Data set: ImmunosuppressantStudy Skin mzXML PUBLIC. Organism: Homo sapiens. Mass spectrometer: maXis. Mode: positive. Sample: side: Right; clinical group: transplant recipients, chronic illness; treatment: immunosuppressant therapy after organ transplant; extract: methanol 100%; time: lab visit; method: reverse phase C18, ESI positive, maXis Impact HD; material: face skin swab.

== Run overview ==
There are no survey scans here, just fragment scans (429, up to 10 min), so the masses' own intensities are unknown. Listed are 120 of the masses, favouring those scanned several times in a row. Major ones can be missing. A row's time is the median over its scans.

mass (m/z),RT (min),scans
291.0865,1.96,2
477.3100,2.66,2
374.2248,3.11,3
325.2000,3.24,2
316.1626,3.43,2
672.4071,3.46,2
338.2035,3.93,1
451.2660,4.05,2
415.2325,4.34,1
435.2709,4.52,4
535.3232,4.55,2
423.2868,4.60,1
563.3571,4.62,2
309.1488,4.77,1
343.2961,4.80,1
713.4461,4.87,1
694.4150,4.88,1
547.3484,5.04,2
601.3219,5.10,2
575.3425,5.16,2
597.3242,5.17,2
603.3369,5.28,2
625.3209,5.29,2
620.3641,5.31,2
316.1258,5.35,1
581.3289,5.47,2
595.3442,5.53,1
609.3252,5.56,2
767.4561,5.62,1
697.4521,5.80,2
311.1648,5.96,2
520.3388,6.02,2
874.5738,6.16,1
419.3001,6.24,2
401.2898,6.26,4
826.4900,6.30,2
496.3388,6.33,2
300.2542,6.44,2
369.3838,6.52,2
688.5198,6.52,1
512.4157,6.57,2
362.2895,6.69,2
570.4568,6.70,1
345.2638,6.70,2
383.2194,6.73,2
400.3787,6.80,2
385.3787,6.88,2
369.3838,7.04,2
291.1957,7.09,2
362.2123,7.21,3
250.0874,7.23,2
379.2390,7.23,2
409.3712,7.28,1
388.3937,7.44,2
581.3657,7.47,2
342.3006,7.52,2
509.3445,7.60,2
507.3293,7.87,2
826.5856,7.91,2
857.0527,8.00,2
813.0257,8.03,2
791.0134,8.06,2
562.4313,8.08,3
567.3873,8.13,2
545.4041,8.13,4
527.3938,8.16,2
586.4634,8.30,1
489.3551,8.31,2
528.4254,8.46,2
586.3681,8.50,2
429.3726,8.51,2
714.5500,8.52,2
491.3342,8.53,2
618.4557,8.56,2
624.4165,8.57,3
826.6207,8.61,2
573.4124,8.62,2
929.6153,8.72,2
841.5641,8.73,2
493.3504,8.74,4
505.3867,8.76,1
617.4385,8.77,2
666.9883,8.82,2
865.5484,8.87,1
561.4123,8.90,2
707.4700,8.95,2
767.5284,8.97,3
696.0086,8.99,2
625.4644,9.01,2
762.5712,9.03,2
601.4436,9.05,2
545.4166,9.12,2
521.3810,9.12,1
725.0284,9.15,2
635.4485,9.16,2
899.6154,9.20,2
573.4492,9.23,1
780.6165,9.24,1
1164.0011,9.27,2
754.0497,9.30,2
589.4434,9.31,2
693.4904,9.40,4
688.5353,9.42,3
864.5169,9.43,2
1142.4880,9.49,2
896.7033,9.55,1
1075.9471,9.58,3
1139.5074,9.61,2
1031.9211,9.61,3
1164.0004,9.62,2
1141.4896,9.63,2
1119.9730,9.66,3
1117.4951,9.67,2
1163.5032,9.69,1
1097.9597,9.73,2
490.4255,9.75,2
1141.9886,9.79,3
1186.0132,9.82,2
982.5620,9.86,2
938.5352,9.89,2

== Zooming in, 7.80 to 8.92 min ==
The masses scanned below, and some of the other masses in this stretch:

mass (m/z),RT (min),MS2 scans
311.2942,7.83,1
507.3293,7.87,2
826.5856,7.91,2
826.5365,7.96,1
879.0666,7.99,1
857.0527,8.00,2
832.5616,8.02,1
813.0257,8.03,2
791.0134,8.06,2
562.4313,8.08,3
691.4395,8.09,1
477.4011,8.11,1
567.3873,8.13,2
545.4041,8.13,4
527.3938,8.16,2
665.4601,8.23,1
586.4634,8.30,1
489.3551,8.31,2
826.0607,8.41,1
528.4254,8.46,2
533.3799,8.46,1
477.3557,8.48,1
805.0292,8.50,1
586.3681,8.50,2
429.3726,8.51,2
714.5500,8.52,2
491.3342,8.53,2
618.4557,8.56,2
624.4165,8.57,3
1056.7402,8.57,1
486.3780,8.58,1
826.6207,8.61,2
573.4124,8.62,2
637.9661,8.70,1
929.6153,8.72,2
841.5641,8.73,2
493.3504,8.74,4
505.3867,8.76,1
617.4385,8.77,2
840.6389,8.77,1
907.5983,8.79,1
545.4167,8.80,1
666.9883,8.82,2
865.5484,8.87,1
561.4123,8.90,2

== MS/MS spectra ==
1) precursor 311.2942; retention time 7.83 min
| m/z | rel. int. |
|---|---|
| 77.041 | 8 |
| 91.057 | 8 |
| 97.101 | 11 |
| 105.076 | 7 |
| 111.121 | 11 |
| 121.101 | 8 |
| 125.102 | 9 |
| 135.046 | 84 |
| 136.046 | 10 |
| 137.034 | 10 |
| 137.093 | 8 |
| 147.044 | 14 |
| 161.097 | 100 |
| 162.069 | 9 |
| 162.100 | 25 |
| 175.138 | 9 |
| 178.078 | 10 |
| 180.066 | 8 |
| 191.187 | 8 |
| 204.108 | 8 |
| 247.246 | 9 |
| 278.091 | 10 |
Assigned ions: 121.101 C9H13+, 97.101 C7H13+. C20H39O2+; most likely C20H38O2 as [M+H]+. No structure assigned.

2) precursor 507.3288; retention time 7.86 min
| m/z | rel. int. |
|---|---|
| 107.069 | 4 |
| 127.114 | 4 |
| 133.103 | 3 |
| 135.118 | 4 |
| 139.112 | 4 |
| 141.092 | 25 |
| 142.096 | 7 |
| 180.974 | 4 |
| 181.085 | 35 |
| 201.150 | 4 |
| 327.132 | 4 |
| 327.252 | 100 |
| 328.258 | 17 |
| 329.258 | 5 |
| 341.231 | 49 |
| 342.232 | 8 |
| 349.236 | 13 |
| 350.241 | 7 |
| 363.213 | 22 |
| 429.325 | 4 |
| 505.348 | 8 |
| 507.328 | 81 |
Fragments: 181.085 C8H14NaO3+, 141.092 C8H13O2+. Ion formula probably C27H48NaO7+.

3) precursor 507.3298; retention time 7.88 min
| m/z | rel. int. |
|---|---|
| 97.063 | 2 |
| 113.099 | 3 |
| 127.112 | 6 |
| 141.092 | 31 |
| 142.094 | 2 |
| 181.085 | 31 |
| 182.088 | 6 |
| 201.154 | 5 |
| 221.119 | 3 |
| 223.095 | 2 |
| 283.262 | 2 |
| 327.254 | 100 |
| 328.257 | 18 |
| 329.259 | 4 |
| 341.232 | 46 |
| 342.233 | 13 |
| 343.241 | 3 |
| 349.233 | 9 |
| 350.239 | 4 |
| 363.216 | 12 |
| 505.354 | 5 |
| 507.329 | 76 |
Assigned ions: 327.254 C19H35O4+, 141.092 C8H13O2+. Ion formula probably C27H48NaO7+.

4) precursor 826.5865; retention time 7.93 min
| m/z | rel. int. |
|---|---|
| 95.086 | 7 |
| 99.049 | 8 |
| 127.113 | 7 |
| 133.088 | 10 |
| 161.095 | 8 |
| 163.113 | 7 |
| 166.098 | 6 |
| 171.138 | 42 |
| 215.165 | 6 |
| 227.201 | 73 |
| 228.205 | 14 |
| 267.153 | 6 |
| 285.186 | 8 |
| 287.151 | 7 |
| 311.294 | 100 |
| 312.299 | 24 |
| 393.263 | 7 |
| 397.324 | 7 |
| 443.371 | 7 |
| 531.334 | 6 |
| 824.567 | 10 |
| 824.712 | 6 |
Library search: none. Formula: undetermined. Small ions: 171.138 C10H19O2+, 127.113 C8H15O+, 95.086 C7H11+.

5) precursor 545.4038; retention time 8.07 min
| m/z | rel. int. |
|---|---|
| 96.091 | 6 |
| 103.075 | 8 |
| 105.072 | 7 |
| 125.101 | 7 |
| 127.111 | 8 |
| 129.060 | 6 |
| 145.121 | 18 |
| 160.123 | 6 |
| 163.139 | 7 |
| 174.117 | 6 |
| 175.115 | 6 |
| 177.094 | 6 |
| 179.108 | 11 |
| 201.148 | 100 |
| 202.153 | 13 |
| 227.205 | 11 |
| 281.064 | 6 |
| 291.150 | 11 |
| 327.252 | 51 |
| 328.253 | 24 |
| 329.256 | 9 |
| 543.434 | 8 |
C30H57O8+; most likely C30H56O8 as [M+H]+. No structure assigned. Likely class: Glycerolipids. A better scan would help confirm this.
Possible structures for C30H56O8 [M+H]+ (probability):
CCCCC(CC)C(=O)OCC(O)COCC(COC(=O)C(CC)CCCC)OC(=O)C(CC)CCCC (in silico), p=0.10
CCCCC(CC)C(=O)OCC(COCC(CO)OC(=O)C(CC)CCCC)OC(=O)C(CC)CCCC (in silico), p=0.04
not listed, p=0.86

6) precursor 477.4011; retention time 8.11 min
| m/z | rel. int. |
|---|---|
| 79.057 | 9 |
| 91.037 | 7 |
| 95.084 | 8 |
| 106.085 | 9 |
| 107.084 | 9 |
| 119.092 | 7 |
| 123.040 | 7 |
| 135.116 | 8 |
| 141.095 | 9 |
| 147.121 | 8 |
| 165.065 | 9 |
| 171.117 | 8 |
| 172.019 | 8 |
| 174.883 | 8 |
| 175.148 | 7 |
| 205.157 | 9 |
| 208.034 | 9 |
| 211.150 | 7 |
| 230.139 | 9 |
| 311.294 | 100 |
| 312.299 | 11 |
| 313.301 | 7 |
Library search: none. Formula: undetermined. Small ions: 171.117 C13H15+, 135.116 C10H15+.

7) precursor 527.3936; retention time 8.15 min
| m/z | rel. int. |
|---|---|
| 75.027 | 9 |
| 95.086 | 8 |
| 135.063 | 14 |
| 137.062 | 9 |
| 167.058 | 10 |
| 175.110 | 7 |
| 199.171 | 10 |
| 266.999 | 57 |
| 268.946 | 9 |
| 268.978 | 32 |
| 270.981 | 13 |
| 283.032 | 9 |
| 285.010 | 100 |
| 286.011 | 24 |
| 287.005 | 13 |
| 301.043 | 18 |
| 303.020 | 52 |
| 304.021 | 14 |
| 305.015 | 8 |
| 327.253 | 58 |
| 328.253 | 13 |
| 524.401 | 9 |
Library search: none. Formula: undetermined. Small ions: 95.086 C7H11+.

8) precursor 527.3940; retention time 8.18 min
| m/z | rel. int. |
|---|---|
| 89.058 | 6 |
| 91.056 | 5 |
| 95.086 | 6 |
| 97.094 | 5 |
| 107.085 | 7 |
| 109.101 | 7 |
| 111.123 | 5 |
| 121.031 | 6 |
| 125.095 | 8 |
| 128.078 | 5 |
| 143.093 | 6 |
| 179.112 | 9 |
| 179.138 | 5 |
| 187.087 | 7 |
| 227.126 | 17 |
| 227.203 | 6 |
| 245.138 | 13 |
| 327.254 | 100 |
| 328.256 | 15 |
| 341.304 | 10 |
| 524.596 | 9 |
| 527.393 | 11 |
Assigned product ions: 327.254 C19H35O4+, 245.138 C12H21O5+. Ion formula probably C30H55O7+.

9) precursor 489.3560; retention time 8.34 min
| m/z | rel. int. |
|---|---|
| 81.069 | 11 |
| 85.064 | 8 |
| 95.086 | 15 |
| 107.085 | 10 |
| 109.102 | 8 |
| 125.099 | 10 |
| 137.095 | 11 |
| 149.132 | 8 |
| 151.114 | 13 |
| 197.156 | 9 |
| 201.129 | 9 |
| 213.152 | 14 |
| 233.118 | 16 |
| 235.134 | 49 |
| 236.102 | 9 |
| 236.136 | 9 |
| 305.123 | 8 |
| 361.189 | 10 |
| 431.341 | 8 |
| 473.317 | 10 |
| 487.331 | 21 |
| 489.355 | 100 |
Ion formula probably C30H49O5+.

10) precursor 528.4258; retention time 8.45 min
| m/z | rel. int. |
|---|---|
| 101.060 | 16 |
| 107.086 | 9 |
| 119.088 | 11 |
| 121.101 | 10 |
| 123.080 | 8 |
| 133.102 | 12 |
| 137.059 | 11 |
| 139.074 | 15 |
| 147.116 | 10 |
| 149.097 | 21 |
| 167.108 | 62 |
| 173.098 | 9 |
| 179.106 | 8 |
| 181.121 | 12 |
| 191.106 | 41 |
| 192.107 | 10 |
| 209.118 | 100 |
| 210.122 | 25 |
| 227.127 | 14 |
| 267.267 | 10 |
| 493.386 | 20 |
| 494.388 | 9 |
Fragment formulas: 209.118 C12H17O3+, 191.106 C12H15O2+, 167.108 C10H15O2+, 149.097 C10H13O+. C30H58NO6+; most likely C30H54O6 as [M+NH4]+. No structure assigned.

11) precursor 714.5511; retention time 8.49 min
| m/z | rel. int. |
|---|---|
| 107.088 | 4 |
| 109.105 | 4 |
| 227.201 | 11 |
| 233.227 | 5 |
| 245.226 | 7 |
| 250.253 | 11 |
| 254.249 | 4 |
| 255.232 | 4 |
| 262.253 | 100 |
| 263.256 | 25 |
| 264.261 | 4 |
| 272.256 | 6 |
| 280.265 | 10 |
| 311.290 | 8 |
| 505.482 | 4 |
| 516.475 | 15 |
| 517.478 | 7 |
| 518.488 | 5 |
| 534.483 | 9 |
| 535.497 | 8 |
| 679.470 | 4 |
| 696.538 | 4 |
Fragment formulas: 280.265 C18H34NO+, 262.253 C18H32N+, 250.253 C17H32N+, 245.226 C18H29+, 233.227 C17H29+, 227.201 C14H27O2+. A weak lead: HexCer 34:2;O3, C40H75NO9, [M+H]+.

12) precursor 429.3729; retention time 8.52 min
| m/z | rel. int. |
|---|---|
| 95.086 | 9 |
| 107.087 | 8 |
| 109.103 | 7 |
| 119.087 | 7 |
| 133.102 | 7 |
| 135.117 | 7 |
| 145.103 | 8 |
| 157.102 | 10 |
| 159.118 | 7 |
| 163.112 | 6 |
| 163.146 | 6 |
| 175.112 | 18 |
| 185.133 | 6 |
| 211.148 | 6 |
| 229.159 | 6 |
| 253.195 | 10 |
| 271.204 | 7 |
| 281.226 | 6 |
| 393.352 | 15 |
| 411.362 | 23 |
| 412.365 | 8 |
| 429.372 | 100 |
Peaks explained: 411.362 C29H47O+, 393.352 C29H45+, 175.112 C12H15O+, 157.102 C12H13+. [M+H]+ of C29H48O2; a weak lead is CCC(CCC(C)C1CCC2C3C(=O)C=C4CC(O)CCC4(C)C3CCC12C)C(C)C or something close to it. Likely class: Steroids and steroid derivatives.
Possible structures for C29H48O2 [M+H]+ (probability):
CCC(CCC(C)C1CCC2C3C(=O)C=C4CC(O)CCC4(C)C3CCC12C)C(C)C, p=0.24
6alpha-hydroxystigmast-4-en-3-one, CCC(CCC(C)C1CCC2C3CC(O)C4=CC(=O)CCC4(C)C3CCC12C)C(C)C, p=0.10
CCC(CCC(C)C1CCC2C3C(C=O)=C4CC(O)CCC4(C)C3CCC12C)C(C)C, p=0.05
not listed, p=0.61

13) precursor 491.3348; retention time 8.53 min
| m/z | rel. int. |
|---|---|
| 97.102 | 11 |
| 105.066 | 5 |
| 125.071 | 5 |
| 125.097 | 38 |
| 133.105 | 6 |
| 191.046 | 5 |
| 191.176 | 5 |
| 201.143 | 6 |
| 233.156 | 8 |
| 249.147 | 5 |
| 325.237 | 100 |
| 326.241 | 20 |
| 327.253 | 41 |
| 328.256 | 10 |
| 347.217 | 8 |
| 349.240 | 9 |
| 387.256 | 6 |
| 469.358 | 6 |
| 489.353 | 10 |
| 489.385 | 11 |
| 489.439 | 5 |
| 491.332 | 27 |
Ion formula probably C27H48NaO6+.

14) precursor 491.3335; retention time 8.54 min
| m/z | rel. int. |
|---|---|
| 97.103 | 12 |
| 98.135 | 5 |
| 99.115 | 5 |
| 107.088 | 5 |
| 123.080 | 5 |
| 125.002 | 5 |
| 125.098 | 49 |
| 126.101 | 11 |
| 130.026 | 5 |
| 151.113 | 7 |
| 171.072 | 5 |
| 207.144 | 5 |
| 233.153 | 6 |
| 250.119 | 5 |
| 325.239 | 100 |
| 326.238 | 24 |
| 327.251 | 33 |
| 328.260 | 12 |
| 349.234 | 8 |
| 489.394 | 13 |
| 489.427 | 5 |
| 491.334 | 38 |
Ion formula probably C27H48NaO6+.

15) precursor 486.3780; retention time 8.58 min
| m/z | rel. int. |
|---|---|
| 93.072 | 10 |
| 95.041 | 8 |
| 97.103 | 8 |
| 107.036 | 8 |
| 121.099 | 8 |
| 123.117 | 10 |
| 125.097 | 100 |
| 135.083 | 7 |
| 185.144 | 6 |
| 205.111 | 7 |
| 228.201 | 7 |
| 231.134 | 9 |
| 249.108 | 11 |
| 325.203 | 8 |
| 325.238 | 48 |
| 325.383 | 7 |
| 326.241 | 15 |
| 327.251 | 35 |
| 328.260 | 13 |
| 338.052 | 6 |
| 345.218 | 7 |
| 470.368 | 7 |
Fragments: 327.251 C19H35O4+, 325.238 C19H33O4+, 123.117 C9H15+. Ion formula probably C27H52NO6+.

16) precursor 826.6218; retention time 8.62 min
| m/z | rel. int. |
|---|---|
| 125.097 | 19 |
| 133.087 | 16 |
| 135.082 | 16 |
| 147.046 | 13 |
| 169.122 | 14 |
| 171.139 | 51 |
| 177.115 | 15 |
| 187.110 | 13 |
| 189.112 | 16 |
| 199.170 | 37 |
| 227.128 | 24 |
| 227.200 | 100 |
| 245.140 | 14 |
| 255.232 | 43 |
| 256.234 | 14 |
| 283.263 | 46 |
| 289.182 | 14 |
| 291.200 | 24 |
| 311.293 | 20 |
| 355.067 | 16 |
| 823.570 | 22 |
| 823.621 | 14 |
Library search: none. Formula: undetermined. Small ions: 171.139 C10H19O2+, 133.087 C6H13O3+, 125.097 C8H13O+. Possible markers: 133.087 (polyethylene glycol unit).

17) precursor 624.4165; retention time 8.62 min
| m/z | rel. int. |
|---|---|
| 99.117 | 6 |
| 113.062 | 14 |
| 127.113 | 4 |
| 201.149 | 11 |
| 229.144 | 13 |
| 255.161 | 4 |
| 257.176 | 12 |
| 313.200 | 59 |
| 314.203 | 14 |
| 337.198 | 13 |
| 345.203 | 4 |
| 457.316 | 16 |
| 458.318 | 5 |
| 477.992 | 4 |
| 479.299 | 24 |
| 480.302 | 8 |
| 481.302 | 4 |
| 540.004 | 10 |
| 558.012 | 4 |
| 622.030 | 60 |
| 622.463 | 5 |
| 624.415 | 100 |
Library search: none. Formula: undetermined. Small ions: 127.113 C8H15O+, 99.117 C7H15+.

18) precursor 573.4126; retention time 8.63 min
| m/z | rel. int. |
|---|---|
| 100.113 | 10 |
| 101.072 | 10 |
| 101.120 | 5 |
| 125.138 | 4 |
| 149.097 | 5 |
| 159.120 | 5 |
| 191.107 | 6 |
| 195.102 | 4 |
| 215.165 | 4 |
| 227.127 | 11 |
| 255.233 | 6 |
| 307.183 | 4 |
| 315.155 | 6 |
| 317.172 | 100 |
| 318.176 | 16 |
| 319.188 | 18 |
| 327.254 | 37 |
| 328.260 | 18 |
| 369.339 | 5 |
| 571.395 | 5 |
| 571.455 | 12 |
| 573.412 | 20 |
C33H58NaO6+; most likely C33H58O6 as [M+Na]+. No structure assigned. A better scan would help confirm this.

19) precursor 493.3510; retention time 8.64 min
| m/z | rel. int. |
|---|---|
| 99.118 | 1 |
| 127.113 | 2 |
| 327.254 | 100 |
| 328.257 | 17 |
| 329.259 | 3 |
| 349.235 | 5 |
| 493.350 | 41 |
Fragments: 349.235 C19H34NaO4+, 327.254 C19H35O4+. Ion formula probably C27H50NaO6+.

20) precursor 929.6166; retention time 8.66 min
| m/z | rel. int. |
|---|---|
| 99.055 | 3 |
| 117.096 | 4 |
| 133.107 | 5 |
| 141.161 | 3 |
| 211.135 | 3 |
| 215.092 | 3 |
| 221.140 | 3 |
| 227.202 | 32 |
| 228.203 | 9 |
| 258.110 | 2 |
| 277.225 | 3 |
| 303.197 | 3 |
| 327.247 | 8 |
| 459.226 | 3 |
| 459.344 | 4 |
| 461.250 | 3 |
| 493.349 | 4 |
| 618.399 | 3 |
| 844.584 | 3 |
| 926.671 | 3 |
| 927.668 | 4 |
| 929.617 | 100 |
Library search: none. Formula: undetermined. Small ions: 99.055 C4H7N2O+.

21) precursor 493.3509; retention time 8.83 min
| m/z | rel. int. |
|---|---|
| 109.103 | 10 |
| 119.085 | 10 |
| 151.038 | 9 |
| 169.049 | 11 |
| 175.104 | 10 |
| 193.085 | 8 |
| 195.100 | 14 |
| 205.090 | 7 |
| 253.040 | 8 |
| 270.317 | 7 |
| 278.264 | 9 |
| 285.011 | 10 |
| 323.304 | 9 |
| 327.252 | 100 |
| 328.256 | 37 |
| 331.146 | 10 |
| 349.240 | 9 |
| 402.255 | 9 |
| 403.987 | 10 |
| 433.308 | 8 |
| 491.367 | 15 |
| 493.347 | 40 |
Peaks explained: 195.100 C9H16NaO3+, 169.049 C8H9O4+. Ion formula probably C27H50NaO6+.

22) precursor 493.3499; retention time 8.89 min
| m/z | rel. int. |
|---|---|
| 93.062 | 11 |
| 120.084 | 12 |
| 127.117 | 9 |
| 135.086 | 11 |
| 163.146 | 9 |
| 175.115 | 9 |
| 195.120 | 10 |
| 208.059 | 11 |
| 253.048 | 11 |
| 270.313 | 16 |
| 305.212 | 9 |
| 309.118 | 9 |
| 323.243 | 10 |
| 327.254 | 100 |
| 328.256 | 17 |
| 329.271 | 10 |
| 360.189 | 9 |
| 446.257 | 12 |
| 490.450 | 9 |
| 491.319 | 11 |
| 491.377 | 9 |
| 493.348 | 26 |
Fragment formulas: 327.254 C19H35O4+, 323.243 C16H35O6+. Ion formula probably C27H50NaO6+.

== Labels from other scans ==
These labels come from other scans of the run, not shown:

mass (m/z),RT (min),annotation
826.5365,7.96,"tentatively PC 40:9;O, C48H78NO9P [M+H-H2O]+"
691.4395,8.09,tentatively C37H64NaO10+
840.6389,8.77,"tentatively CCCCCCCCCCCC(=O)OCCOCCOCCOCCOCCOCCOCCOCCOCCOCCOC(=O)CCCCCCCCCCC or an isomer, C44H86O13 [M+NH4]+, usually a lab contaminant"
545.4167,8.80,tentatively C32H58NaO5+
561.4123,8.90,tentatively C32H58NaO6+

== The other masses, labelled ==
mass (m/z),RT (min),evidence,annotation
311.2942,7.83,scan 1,probably C20H38O2 [M+H]+
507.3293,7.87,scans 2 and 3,tentatively C27H48NaO7+
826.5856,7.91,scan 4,unlabelled
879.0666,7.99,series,"probably an ethoxylated polymer, one of a series 44.026 Da apart in neutral mass"
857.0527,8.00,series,"probably an ethoxylated polymer, one of a series 44.026 Da apart in neutral mass"
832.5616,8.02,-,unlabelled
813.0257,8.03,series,"probably an ethoxylated polymer, one of a series 44.026 Da apart in neutral mass"
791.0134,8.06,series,"probably an ethoxylated polymer, one of a series 44.026 Da apart in neutral mass"
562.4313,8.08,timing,probably [M+NH4]+ of the molecule that gives 545.4041 (C30H56O8)
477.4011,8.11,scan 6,unlabelled
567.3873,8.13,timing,probably [M+Na]+ of the molecule that gives 545.4041 (C30H56O8)
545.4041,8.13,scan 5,probably C30H56O8 [M+H]+
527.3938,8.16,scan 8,tentatively C30H55O7+
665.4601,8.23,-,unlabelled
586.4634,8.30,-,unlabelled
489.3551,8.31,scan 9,tentatively C30H49O5+
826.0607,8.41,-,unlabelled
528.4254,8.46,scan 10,probably C30H54O6 [M+NH4]+
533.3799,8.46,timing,probably [M+Na]+ of the molecule that gives 528.4254 (C30H54O6)
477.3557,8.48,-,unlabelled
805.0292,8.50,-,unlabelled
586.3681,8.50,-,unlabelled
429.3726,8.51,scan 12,"tentatively CCC(CCC(C)C1CCC2C3C(=O)C=C4CC(O)CCC4(C)C3CCC12C)C(C)C or an isomer, C29H48O2 [M+H]+"
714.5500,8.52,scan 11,"tentatively HexCer 34:2;O3, C40H75NO9 [M+H]+"
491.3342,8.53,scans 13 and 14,tentatively C27H48NaO6+
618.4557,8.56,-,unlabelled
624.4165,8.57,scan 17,unlabelled
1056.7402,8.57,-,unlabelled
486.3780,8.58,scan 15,tentatively C27H52NO6+
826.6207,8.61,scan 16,unlabelled
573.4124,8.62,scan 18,probably C33H58O6 [M+Na]+
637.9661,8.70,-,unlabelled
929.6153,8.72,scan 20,unlabelled
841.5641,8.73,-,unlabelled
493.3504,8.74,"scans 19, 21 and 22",tentatively C27H50NaO6+
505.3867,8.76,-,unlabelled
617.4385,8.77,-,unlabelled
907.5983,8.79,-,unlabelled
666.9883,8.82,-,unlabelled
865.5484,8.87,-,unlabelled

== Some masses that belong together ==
- At 8.13 min, 3 masses probably come from one molecule, C30H56O8: 545.4041 [M+H]+, 567.3873 [M+Na]+ and 562.4313 [M+NH4]+.
- At 8.46 min, 2 masses probably come from one molecule, C30H54O6: 528.4254 [M+NH4]+ and 533.3799 [M+Na]+.